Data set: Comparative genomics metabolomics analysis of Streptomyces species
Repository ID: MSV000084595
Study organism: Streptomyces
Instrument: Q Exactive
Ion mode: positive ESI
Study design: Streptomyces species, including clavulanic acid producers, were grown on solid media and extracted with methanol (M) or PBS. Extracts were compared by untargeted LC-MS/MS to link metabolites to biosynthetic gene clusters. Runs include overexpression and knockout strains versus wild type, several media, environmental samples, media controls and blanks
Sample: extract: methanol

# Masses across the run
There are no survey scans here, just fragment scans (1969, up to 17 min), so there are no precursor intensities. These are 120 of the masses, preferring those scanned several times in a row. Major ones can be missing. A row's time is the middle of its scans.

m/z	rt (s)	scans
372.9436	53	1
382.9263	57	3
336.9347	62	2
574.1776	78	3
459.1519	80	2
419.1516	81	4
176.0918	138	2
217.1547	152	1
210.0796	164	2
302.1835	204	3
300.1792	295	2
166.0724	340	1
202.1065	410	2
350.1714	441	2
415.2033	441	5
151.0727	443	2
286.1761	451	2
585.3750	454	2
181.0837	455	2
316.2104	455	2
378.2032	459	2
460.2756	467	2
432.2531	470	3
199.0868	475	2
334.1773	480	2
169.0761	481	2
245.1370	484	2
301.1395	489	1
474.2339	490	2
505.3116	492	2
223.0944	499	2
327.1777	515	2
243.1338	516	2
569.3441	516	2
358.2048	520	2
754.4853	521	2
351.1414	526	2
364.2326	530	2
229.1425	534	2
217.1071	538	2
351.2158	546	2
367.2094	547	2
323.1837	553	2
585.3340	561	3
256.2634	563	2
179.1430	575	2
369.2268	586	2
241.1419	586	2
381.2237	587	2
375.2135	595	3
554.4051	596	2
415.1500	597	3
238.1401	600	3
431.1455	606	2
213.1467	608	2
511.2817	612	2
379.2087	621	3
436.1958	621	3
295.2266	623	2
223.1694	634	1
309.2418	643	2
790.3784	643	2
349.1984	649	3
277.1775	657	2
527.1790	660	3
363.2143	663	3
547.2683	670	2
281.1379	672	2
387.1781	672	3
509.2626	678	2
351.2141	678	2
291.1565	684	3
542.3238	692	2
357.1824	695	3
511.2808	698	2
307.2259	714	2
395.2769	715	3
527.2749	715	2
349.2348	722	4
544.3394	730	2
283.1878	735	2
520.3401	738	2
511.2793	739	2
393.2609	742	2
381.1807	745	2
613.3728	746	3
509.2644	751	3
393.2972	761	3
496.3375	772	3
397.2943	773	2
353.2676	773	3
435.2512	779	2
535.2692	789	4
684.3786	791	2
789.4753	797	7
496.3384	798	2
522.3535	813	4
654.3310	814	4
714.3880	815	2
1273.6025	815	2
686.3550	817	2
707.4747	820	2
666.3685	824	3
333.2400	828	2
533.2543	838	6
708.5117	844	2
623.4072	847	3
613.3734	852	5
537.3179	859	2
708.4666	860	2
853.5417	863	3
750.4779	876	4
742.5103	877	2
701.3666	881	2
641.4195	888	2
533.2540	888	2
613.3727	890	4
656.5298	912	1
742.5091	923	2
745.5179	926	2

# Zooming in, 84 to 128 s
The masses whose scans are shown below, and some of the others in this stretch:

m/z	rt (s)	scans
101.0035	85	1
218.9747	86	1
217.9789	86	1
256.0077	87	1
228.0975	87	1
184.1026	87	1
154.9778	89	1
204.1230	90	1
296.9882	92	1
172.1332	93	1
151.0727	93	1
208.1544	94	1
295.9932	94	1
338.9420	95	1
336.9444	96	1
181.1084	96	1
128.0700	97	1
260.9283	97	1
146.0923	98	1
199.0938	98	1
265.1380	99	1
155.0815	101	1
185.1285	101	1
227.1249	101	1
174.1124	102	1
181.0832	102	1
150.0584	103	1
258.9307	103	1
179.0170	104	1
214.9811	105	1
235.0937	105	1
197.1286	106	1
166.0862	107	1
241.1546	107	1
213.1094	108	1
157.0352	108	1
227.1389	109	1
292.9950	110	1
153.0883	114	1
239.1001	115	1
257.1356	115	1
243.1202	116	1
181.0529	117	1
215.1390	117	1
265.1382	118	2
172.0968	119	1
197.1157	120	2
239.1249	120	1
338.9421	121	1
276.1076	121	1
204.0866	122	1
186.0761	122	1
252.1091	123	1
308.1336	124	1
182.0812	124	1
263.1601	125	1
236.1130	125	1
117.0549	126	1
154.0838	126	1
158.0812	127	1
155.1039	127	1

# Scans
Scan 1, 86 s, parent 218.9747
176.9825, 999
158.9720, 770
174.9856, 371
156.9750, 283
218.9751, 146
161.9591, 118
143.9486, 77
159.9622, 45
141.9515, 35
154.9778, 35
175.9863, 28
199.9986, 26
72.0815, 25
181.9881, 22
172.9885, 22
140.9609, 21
Likely inorganic or metal-containing ion.

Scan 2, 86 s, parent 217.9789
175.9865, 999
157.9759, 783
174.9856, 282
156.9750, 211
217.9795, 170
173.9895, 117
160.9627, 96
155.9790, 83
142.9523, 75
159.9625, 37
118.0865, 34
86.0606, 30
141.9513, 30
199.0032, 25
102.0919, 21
Likely inorganic or metal-containing ion.

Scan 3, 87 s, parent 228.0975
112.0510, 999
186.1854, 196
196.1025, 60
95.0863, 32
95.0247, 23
[M+H]+ of C9H13N3O4, probably Deoxycytidine, N=c1ccn(C2CC(O)C(CO)O2)c(O)n1. Likely class: Pyrimidine nucleosides.
Chance of each structure for C9H13N3O4 [M+H]+:
Deoxycytidine, N=c1ccn(C2CC(O)C(CO)O2)c(O)n1 0.78
not listed 0.22
Fragment ions:
m/z 112.0510 C4H6N3O+ (*n1ccc(=N)nc1O)

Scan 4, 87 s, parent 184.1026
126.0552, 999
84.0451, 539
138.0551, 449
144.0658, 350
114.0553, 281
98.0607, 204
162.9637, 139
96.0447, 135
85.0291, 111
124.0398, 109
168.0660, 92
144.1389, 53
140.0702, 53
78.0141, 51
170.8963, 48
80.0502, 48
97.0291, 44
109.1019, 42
Not annotated.

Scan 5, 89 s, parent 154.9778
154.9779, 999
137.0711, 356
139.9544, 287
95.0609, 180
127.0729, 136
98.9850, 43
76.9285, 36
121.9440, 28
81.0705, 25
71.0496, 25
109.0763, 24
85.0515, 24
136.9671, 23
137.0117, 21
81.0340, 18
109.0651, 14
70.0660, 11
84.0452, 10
Unassigned.

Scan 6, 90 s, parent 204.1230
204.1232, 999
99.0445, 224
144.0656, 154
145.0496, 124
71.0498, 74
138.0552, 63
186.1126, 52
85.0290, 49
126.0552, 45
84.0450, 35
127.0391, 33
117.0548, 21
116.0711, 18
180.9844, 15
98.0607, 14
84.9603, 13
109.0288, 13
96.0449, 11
Neutral losses: H2O to 186.1126, C3H9N to 145.0496. By mass alone: 145.0496 C6H9O4+, 144.0656 C6H10NO3+, 117.0548 C5H9O3+, 116.0711 C5H10NO2+, 99.0445 C5H7O2+, 98.0607 C5H8NO+, 85.0290 C4H5O2+, 84.0450 C4H6NO+. Possible markers: 84.0450 (glutamate or glutamine fragment).

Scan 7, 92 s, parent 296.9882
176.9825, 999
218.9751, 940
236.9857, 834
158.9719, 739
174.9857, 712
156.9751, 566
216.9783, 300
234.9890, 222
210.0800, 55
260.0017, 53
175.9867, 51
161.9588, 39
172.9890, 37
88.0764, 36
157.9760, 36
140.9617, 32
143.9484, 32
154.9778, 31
Likely inorganic or metal-containing ion.

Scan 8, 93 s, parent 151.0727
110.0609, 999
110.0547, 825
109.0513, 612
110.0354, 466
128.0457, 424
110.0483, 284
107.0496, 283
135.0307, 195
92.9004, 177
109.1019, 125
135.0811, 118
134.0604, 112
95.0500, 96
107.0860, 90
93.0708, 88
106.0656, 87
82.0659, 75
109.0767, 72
Tentative composition C5H7N6+. A better scan would help confirm this. Some main peaks are unassigned, so the spectrum may be mixed.

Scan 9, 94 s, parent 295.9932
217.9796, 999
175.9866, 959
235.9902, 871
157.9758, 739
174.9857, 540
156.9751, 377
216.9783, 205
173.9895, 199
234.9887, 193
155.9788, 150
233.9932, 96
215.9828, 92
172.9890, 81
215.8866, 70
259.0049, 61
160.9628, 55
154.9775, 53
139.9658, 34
Likely inorganic or metal-containing ion.

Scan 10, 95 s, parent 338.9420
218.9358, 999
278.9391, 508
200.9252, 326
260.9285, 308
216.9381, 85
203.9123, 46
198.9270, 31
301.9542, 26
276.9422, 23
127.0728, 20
Likely inorganic or metal-containing ion.

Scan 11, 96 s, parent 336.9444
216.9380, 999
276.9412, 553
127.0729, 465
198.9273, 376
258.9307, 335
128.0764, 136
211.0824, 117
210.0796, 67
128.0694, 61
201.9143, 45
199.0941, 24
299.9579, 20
Likely inorganic or metal-containing ion.

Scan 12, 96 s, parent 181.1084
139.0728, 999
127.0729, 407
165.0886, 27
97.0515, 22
The ion is C8H13N4O+. Another ion of the same compound would help confirm this.

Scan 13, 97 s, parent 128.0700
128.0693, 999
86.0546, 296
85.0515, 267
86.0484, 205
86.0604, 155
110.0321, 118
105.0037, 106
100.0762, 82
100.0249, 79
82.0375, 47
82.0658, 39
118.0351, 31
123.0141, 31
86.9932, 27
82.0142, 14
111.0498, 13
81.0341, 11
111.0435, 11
Neutral losses: CO to 100.0762, C2H2O to 86.0604, CH2O2 to 82.0658. By mass alone: 100.0762 C5H10NO+, 86.0604 C4H8NO+, 82.0658 C5H8N+.

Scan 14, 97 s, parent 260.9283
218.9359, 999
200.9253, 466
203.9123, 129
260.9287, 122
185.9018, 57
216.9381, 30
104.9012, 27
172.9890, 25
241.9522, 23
Likely inorganic or metal-containing ion.

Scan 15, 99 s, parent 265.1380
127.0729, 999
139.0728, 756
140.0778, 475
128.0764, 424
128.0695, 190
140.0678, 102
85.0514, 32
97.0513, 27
Tentatively Nc1nc(N)nc(NCNc2nc(N)nc(N)n2)n1 or a related isomer (C7H12N12, [M+H]+).
Chance of each structure for C7H12N12 [M+H]+:
Nc1nc(N)nc(NCNc2nc(N)nc(N)n2)n1 0.36
not listed 0.64

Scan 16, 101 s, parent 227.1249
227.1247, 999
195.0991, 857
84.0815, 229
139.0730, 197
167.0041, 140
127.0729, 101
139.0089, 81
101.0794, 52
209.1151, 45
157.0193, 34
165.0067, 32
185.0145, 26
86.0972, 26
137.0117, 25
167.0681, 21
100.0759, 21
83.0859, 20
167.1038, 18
Neutral losses: CH4O to 195.0991.

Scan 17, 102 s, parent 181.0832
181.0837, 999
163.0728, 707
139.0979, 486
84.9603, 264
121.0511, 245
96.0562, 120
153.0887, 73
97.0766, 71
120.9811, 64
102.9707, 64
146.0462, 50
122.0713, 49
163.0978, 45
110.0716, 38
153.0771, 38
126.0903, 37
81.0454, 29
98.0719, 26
Tentative composition C6H9N6O+.
Chance of each structure for C6H8N6O [M+H]+:
(2,6-diamino-7H-purin-8-yl)methanol, Nc1nc(N)c2[nH]c(CO)nc2n1 0.34
not listed 0.66
Fragment ions:
m/z 81.0454 C4H5N2+
m/z 96.0562 C4H6N3+ loss of C2H3N3O
m/z 110.0716 C5H8N3+ loss of CHN3O
m/z 121.0511 C5H5N4+ loss of CH4N2O
m/z 146.0462 C6H4N5+ loss of H2O + NH3
m/z 163.0728 C6H7N6+ loss of H2O
m/z 181.0837 C6H9N6O+ precursor

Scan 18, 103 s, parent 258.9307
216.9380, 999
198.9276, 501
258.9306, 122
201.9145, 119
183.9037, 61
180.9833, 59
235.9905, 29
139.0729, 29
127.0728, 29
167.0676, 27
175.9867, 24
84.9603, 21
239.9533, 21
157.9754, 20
Likely inorganic or metal-containing ion.

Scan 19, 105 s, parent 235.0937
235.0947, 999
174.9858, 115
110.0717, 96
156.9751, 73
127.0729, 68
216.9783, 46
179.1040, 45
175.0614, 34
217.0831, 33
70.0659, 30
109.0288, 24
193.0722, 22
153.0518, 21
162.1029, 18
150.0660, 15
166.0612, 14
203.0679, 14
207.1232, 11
Tentative composition C9H11N6O2+. Another ion of the same compound would help confirm this.
Fragment ions:
m/z 70.0659 C4H8N+
m/z 110.0717 C5H8N3+
m/z 150.0660 C7H8N3O+ loss of C2H3N3O
m/z 166.0612 C7H8N3O2+ loss of C2H3N3
m/z 175.0614 C8H7N4O+ loss of CH4N2O
m/z 179.1040 C7H11N6+ loss of C2O2
m/z 193.0722 C8H9N4O2+ loss of CH2N2
m/z 203.0679 C8H7N6O+ loss of CH4O
m/z 217.0831 C9H9N6O+ loss of H2O
m/z 235.0947 C9H11N6O2+ precursor

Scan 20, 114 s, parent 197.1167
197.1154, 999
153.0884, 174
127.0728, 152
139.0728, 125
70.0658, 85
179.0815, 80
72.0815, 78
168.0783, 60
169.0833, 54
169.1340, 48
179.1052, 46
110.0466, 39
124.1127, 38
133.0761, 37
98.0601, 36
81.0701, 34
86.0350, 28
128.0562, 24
By mass alone: 124.1127 C8H14N+, 81.0701 C6H9+.

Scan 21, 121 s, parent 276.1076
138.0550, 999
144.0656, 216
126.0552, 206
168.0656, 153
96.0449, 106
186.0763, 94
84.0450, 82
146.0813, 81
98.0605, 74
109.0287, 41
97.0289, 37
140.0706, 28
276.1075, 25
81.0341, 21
The ion is C11H18NO7+. Likely class: Organooxygen compounds.
Fragment ions:
m/z 84.0450 C4H6NO+
m/z 96.0449 C5H6NO+
m/z 98.0605 C5H8NO+
m/z 109.0287 C6H5O2+
m/z 126.0552 C6H8NO2+
m/z 138.0550 C7H8NO2+
m/z 144.0656 C6H10NO3+
m/z 146.0813 C6H12NO3+
m/z 168.0656 C8H10NO3+
m/z 186.0763 C8H12NO4+ loss of C3H6O3
m/z 276.1075 C11H18NO7+ precursor

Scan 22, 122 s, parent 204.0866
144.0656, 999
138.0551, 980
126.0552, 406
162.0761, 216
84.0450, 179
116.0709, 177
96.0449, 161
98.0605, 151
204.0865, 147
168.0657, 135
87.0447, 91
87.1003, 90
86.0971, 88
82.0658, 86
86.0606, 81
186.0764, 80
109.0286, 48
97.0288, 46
The ion is C8H14NO5+. Likely class: Organooxygen compounds. Possibly formed in the source.
Fragment ions:
m/z 82.0658 C5H8N+
m/z 84.0450 C4H6NO+
m/z 86.0606 C4H8NO+
m/z 86.0971 C5H12N+
m/z 87.0447 C4H7O2+
m/z 96.0449 C5H6NO+
m/z 97.0288 C5H5O2+
m/z 98.0605 C5H8NO+
m/z 109.0286 C6H5O2+
m/z 116.0709 C5H10NO2+ loss of C3H4O3
m/z 126.0552 C6H8NO2+ loss of C2H6O3
m/z 138.0551 C7H8NO2+
m/z 144.0656 C6H10NO3+ loss of C2H4O2
m/z 162.0761 C6H12NO4+ loss of C2H2O
m/z 168.0657 C8H10NO3+ loss of 2 H2O
m/z 186.0764 C8H12NO4+ loss of H2O
m/z 204.0865 C8H14NO5+ precursor

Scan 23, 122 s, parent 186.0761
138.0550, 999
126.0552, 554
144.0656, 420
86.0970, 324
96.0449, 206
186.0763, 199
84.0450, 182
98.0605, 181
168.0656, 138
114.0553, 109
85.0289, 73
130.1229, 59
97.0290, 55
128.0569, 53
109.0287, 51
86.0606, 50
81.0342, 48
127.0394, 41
The ion is C8H12NO4+. Possibly formed in the source.
Fragment ions:
m/z 81.0342 C5H5O+
m/z 84.0450 C4H6NO+
m/z 85.0289 C4H5O2+
m/z 86.0606 C4H8NO+
m/z 86.0970 C5H12N+ loss of C3O4
m/z 96.0449 C5H6NO+ loss of C3H6O3
m/z 97.0290 C5H5O2+ loss of C3H7NO2
m/z 98.0605 C5H8NO+ loss of C3H4O3
m/z 109.0287 C6H5O2+ loss of C2H7NO2
m/z 114.0553 C5H8NO2+ loss of C3H4O2
m/z 126.0552 C6H8NO2+ loss of C2H4O2
m/z 127.0394 C6H7O3+ loss of C2H5NO
m/z 138.0550 C7H8NO2+ loss of CH4O2
m/z 144.0656 C6H10NO3+ loss of C2H2O
m/z 168.0656 C8H10NO3+ loss of H2O
m/z 186.0763 C8H12NO4+ precursor

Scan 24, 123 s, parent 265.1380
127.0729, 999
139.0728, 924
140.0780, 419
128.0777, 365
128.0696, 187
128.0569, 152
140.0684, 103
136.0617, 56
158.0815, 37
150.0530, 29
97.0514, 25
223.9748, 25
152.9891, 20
[M+H]+ of C7H12N12; best candidate, uncertain: Nc1nc(N)nc(NCNc2nc(N)nc(N)n2)n1.
Chance of each structure for C7H12N12 [M+H]+:
Nc1nc(N)nc(NCNc2nc(N)nc(N)n2)n1 0.62
not listed 0.38

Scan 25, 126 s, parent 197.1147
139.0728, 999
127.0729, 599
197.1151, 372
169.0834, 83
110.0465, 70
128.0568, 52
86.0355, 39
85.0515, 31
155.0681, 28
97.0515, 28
Likely formula C7H12N6O ([M+H]+, ion C7H13N6O+).
Chance of each structure for C7H12N6O [M+H]+:
CC(=O)CCNc1nc(N)nc(N)n1 (in silico) 0.19
2-N-(prop-2-enoxymethyl)-1,3,5-triazine-2,4,6-triamine, C=CCOCNc1nc(N)nc(N)n1 0.14
not listed 0.67

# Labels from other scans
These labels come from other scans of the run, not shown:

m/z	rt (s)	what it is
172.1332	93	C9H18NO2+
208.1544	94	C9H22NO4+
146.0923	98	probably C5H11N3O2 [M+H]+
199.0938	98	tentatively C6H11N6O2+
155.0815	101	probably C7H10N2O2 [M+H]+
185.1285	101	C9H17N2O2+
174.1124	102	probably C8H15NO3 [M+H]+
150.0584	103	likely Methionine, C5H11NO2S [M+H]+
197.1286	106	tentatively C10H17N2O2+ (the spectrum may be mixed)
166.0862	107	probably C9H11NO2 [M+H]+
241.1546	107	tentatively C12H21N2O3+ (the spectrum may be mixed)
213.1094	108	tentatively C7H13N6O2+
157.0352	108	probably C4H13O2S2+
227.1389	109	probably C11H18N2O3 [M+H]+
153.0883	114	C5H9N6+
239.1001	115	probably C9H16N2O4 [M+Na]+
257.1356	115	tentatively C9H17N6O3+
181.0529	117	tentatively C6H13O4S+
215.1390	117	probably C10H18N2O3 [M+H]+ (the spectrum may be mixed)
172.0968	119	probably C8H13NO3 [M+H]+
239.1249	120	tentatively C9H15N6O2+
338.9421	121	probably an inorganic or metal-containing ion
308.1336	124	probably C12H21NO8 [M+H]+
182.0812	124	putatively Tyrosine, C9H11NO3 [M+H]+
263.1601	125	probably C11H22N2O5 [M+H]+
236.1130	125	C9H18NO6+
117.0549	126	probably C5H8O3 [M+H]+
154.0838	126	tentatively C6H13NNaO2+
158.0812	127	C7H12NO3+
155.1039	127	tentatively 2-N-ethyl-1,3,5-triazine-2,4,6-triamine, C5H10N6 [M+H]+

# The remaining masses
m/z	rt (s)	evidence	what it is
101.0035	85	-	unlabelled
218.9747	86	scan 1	probably an inorganic or metal-containing ion
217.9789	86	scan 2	probably an inorganic or metal-containing ion
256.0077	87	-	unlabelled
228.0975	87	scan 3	likely Deoxycytidine, C9H13N3O4 [M+H]+
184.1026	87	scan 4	unlabelled
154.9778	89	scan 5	unlabelled
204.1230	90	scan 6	unlabelled
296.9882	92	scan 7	probably an inorganic or metal-containing ion
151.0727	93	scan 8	tentatively C5H7N6+ (the spectrum may be mixed)
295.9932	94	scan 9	probably an inorganic or metal-containing ion
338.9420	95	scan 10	probably an inorganic or metal-containing ion
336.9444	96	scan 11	probably an inorganic or metal-containing ion
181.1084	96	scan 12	probably C8H13N4O+
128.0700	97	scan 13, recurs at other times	unlabelled (perhaps background, or a peak's tail)
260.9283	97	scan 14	probably an inorganic or metal-containing ion
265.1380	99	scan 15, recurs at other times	tentatively Nc1nc(N)nc(NCNc2nc(N)nc(N)n2)n1 or an isomer, C7H12N12 [M+H]+, usually a lab contaminant (perhaps background, or a peak's tail)
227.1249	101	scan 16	unlabelled
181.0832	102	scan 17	tentatively C6H9N6O+
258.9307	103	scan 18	probably an inorganic or metal-containing ion
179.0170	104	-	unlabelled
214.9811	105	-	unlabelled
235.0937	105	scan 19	tentatively C9H11N6O2+
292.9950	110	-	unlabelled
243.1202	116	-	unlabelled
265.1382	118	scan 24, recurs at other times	tentatively Nc1nc(N)nc(NCNc2nc(N)nc(N)n2)n1, C7H12N12 [M+H]+, usually a lab contaminant (perhaps background, or a peak's tail)
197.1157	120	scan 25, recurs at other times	probably C7H12N6O [M+H]+ (perhaps background, or a peak's tail)
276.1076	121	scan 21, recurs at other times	C11H18NO7+ (perhaps background, or a peak's tail)
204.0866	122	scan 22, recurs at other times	C8H14NO5+ (perhaps background, or a peak's tail)
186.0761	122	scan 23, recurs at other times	C8H12NO4+ (perhaps background, or a peak's tail)
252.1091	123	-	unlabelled